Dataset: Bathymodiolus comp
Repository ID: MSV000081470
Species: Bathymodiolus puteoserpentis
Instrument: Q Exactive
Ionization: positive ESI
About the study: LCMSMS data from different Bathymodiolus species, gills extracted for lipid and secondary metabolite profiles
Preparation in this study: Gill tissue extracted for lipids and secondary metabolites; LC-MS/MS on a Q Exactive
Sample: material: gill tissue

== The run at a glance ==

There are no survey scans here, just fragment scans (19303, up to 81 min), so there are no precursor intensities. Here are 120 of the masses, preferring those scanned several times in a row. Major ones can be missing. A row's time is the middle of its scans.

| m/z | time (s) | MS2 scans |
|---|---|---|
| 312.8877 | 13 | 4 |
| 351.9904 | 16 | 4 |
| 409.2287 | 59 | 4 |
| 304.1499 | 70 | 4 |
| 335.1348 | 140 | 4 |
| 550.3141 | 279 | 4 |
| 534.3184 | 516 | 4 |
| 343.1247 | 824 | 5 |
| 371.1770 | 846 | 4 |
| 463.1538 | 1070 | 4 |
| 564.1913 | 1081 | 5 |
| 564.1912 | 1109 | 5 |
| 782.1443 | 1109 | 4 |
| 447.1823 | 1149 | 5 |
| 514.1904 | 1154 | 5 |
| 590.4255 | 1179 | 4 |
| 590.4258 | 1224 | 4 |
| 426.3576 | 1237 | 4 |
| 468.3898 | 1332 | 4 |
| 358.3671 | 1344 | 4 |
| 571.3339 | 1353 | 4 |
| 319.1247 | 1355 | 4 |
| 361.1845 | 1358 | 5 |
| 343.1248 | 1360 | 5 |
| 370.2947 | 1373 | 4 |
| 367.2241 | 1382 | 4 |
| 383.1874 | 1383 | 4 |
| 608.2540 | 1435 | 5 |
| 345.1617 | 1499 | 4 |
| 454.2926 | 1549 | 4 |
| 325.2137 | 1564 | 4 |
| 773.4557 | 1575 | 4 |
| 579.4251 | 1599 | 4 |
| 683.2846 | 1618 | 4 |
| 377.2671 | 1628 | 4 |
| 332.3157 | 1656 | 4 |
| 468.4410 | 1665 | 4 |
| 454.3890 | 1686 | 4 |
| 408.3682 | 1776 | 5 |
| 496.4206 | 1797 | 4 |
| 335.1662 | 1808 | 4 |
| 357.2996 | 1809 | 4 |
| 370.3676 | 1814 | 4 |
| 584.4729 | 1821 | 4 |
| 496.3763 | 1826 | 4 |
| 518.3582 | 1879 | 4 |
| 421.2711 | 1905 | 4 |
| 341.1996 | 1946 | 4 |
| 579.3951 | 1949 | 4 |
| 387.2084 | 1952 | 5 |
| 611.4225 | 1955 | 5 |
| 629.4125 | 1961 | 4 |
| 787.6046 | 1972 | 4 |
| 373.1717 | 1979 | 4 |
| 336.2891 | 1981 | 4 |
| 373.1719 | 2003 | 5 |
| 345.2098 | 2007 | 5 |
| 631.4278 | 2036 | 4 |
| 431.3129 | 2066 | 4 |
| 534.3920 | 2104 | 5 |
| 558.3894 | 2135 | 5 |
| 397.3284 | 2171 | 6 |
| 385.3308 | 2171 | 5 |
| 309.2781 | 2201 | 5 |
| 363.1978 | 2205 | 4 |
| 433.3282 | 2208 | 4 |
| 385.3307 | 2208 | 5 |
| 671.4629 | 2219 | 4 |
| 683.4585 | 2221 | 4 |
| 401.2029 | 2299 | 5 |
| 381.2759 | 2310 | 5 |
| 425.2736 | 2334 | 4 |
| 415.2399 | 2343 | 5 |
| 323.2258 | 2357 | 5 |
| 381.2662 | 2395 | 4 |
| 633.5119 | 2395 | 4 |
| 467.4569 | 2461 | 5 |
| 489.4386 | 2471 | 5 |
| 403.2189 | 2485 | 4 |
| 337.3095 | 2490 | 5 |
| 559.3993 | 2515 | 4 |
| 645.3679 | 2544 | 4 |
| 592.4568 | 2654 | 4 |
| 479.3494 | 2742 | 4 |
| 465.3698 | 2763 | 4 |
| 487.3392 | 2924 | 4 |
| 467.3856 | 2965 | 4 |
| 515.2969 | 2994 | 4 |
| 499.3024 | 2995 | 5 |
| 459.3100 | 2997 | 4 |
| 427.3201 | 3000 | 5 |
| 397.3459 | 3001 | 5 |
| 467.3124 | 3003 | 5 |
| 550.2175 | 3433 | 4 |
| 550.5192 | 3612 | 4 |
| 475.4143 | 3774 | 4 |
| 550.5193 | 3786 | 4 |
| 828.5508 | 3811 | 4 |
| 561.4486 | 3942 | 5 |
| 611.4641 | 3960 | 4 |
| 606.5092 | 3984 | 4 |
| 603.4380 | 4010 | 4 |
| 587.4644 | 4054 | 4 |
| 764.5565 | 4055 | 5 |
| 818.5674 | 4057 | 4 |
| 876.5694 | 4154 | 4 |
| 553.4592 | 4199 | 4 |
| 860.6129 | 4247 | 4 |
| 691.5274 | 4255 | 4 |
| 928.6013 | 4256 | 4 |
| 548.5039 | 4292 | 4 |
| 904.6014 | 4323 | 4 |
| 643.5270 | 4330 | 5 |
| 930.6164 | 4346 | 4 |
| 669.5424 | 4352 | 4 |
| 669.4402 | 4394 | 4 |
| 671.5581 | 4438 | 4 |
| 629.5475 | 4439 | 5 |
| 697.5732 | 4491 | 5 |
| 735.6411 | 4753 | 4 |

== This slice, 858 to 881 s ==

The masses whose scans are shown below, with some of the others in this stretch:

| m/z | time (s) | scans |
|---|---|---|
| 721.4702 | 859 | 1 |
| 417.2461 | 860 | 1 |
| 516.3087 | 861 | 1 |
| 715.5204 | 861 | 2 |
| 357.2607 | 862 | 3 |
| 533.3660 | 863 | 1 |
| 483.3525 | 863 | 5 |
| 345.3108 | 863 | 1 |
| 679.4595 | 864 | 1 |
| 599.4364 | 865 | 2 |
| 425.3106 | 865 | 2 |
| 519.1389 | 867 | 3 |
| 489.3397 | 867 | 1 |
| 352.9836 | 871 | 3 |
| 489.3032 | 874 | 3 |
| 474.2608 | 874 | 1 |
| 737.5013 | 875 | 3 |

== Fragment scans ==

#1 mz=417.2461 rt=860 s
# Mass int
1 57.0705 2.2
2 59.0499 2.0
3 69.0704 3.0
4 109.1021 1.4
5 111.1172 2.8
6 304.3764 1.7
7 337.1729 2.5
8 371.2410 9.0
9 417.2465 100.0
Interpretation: Neutral losses: CH2O2 to 371.2410. Formula candidates: C25H37O3S+, score 0.69. If C25H37O3S+: fragments: 371.2410 C24H35OS+, 111.1172 C8H15+, 109.1021 C8H13+, 69.0704 C5H9+, 59.0499 C3H7O+, 57.0705 C4H9+. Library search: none.

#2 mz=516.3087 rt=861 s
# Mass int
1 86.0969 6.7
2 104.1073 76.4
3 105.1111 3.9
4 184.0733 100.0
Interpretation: LPC 18:4, C26H46NO7P, [M+H]+; lysophosphatidylcholine by its class-specific fragments.
Peak assignments: 184.0733 C5H15NO4P+; 104.1073 C5H14NO+; 86.0969 C5H12N+

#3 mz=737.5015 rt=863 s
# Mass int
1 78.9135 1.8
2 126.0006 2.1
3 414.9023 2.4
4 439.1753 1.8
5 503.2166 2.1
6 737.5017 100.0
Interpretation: Best ion formula, uncertain: C36H74NaO13+. Another ion of the same compound would help confirm this.

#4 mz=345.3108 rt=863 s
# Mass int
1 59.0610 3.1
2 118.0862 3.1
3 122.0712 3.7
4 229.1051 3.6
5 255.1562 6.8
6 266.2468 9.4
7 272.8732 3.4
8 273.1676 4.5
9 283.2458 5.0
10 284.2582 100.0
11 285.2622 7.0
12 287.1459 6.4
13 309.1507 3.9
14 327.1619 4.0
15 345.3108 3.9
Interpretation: Formula candidates: C19H41N2O3+, score 0.23. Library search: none.

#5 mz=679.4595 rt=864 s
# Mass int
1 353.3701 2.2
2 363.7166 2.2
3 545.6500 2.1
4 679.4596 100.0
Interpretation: Ion formula C33H68NaO12+; adduct and structure open. Another ion of the same compound would help confirm this.

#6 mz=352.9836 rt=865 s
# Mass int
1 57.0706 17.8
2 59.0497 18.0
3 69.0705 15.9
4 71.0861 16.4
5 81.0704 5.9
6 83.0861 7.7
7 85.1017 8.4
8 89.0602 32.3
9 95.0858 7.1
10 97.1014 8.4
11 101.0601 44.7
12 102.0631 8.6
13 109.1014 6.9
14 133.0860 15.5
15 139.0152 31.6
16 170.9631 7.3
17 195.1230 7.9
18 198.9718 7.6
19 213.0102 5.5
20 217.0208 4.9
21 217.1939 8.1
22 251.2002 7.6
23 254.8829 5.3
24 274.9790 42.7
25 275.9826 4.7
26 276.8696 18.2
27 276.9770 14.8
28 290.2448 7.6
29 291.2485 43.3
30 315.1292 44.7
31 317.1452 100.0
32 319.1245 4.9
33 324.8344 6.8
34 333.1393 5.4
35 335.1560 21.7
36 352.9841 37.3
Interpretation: By mass alone: 133.0860 C6H13O3+, 109.1014 C8H13+, 101.0601 C5H9O2+, 97.1014 C7H13+, 95.0858 C7H11+, 89.0602 C4H9O2+, 85.1017 C6H13+, 83.0861 C6H11+, 81.0704 C6H9+, 71.0861 C5H11+, 69.0705 C5H9+, 59.0497 C3H7O+, 57.0706 C4H9+. Formula: undetermined. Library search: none.

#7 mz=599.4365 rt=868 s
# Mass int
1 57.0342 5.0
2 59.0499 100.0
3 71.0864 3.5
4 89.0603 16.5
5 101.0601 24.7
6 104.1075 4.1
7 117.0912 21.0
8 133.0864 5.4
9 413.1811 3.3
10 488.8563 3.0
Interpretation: [M+H]+ of C30H62O11; a weak lead is CC(O)COC(C)COC(C)COC(C)COC(C)COCC(C)OCC(C)OCC(C)OCC(C)OCC(C)O or something close to it. Likely class: Organooxygen compounds.
Peak assignments: 133.0864 C6H13O3+; 117.0912 C6H13O2+; 101.0601 C5H9O2+; 89.0603 C4H9O2+; 59.0499 C3H7O+; 57.0342 C3H5O+

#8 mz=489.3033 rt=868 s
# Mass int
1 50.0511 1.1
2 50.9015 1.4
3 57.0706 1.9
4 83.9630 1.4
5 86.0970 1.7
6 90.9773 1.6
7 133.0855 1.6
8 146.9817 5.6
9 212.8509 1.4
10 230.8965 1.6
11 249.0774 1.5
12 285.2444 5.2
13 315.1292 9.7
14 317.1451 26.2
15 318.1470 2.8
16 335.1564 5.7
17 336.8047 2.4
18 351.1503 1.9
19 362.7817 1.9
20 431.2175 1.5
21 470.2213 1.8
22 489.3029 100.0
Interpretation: Ion formula C23H46NaO9+; adduct and structure open. Another ion of the same compound would help confirm this.

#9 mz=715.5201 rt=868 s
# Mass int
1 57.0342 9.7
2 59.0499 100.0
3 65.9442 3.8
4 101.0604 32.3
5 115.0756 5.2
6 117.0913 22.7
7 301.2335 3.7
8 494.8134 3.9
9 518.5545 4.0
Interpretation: [M+H]+ of C36H74O13, probably PPG (12), CC(O)COC(C)COC(C)COC(C)COC(C)COC(C)COC(C)COC(C)COC(C)COC(C)COC(C)COC(C)CO.
Peak assignments: 117.0913 C6H13O2+; 115.0756 C6H11O2+; 101.0604 C5H9O2+; 59.0499 C3H7O+; 57.0342 C3H5O+
Candidates for C36H74O13 [M+H]+, with the chance of each: PPG (12), CC(O)COC(C)COC(C)COC(C)COC(C)COC(C)COC(C)COC(C)COC(C)COC(C)COC(C)COC(C)CO, p=90%; not listed, p=10%

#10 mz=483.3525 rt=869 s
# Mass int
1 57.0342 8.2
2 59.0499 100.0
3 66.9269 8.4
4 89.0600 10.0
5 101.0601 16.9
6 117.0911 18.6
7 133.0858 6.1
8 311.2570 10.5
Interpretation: [M+H]+ of C24H50O9; best candidate, uncertain: PPG (8), CC(O)COC(C)COC(C)COC(C)COC(C)COC(C)COC(C)COC(C)CO.
Peak assignments: 133.0858 C6H13O3+; 117.0911 C6H13O2+; 101.0601 C5H9O2+; 89.0600 C4H9O2+; 59.0499 C3H7O+; 57.0342 C3H5O+
Candidates for C24H50O9 [M+H]+, with the chance of each: PPG (8), CC(O)COC(C)COC(C)COC(C)COC(C)COC(C)COC(C)COC(C)CO, p=57%; not listed, p=43%

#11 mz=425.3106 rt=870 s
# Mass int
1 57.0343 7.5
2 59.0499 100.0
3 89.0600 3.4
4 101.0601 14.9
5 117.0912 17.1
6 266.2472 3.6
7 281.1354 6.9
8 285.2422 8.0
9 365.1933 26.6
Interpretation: [M+H]+ of C21H44O8; best candidate, uncertain: PPG (7), CC(O)COC(C)COC(C)COC(C)COC(C)COC(C)COC(C)CO.
Peak assignments: 117.0912 C6H13O2+; 101.0601 C5H9O2+; 59.0499 C3H7O+; 57.0343 C3H5O+
Candidates for C21H44O8 [M+H]+, with the chance of each: PPG (7), CC(O)COC(C)COC(C)COC(C)COC(C)COC(C)COC(C)CO, p=70%; not listed, p=30%

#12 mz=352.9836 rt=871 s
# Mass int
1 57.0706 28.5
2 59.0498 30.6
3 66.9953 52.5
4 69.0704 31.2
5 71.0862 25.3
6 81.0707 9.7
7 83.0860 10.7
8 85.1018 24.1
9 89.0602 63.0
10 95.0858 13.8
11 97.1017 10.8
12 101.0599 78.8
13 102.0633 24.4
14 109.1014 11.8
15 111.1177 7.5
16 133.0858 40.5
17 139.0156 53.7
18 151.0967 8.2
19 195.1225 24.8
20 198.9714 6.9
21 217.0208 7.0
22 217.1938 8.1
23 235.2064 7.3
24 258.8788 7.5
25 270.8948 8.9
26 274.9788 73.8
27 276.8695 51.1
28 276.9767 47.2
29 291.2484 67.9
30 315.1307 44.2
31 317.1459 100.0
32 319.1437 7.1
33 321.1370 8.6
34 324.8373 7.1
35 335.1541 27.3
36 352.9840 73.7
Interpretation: By mass alone: 151.0967 C6H15O4+, 111.1177 C8H15+, 109.1014 C8H13+, 101.0599 C5H9O2+, 97.1017 C7H13+, 95.0858 C7H11+, 89.0602 C4H9O2+, 85.1018 C6H13+, 83.0860 C6H11+, 81.0707 C6H9+, 71.0862 C5H11+, 69.0704 C5H9+, 59.0498 C3H7O+, 57.0706 C4H9+. Formula: undetermined. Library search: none.

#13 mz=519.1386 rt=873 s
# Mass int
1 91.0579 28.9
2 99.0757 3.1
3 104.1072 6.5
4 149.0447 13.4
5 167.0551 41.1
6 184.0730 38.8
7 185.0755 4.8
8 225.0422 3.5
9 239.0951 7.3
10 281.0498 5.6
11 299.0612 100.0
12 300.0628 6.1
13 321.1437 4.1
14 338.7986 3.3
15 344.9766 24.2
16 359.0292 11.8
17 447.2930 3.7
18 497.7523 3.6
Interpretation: Likely siloxane background ion.

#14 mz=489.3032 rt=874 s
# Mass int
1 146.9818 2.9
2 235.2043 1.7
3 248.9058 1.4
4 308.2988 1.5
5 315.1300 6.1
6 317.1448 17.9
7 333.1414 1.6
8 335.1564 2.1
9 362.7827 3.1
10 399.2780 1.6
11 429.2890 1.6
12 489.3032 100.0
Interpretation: Ion formula C23H46NaO9+; adduct and structure open. Another ion of the same compound would help confirm this.

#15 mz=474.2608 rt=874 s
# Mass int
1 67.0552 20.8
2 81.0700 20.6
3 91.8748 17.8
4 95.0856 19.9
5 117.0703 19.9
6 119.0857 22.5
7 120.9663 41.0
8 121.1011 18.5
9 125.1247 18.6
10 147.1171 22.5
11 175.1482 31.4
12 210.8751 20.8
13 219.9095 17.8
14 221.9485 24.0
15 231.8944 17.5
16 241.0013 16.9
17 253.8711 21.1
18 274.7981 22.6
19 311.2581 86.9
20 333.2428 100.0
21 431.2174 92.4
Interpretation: Likely the lipid LPE 16:1 (C21H42NO7P, [M+Na]+). Another ion of the same compound would help confirm this.
Peak assignments: 431.2174 C19H37NaO7P+ loss of C2H5N; 311.2581 C19H35O3+; 175.1482 C13H19+; 147.1171 C11H15+; 121.1011 C9H13+; 119.0857 C9H11+; 117.0703 C9H9+; 95.0856 C7H11+; 81.0700 C6H9+; 67.0552 C5H7+

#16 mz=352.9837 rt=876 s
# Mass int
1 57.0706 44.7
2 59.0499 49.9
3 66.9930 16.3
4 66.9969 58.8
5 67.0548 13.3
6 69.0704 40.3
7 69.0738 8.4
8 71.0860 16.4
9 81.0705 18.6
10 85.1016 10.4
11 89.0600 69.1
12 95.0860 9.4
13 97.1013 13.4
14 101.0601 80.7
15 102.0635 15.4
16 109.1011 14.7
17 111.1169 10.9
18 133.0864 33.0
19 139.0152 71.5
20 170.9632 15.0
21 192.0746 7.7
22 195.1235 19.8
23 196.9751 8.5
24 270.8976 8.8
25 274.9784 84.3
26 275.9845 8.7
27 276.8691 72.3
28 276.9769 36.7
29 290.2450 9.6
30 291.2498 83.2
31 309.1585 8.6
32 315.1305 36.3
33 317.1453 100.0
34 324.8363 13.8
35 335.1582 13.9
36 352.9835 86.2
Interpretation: By mass alone: 133.0864 C6H13O3+, 111.1169 C8H15+, 109.1011 C8H13+, 101.0601 C5H9O2+, 97.1013 C7H13+, 95.0860 C7H11+, 89.0600 C4H9O2+, 85.1016 C6H13+, 81.0705 C6H9+, 71.0860 C5H11+, 69.0704 C5H9+, 67.0548 C5H7+, 59.0499 C3H7O+, 57.0706 C4H9+. Formula: undetermined. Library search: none.

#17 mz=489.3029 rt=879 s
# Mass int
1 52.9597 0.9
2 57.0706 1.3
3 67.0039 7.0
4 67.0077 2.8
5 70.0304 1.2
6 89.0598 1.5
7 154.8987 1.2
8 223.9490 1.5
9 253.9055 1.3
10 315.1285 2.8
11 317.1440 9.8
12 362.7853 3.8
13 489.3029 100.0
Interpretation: Ion formula C23H46NaO9+; adduct and structure open. Another ion of the same compound would help confirm this.

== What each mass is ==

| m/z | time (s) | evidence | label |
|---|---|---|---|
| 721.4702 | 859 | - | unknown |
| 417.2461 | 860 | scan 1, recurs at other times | unknown (perhaps background, or a peak's tail) |
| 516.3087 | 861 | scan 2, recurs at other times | LPC 18:4, C26H46NO7P [M+H]+ (perhaps background, or a peak's tail) |
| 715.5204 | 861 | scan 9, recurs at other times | likely PPG (12), C36H74O13 [M+H]+, usually a lab contaminant (perhaps background, or a peak's tail) |
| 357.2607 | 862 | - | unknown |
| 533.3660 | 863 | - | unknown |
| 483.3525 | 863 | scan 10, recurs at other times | tentatively PPG (8), C24H50O9 [M+H]+, usually a lab contaminant (perhaps background, or a peak's tail) |
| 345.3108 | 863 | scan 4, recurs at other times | unknown (perhaps background, or a peak's tail) |
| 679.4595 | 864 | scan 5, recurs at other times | probably C33H68NaO12+ (perhaps background, or a peak's tail) |
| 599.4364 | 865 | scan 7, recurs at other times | tentatively CC(O)COC(C)COC(C)COC(C)COC(C)COCC(C)OCC(C)OCC(C)OCC(C)OCC(C)O or an isomer, C30H62O11 [M+H]+, usually a lab contaminant (perhaps background, or a peak's tail) |
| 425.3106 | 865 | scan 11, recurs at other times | tentatively PPG (7), C21H44O8 [M+H]+, usually a lab contaminant (perhaps background, or a peak's tail) |
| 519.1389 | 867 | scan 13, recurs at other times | probably a siloxane background ion (perhaps background, or a peak's tail) |
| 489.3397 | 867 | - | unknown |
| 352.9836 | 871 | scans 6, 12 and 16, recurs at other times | unknown (perhaps background, or a peak's tail) |
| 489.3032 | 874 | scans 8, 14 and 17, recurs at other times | probably C23H46NaO9+ (perhaps background, or a peak's tail) |
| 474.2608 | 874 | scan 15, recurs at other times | likely LPE 16:1, C21H42NO7P [M+Na]+ (perhaps background, or a peak's tail) |
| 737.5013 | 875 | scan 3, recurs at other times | tentatively C36H74NaO13+ (perhaps background, or a peak's tail) |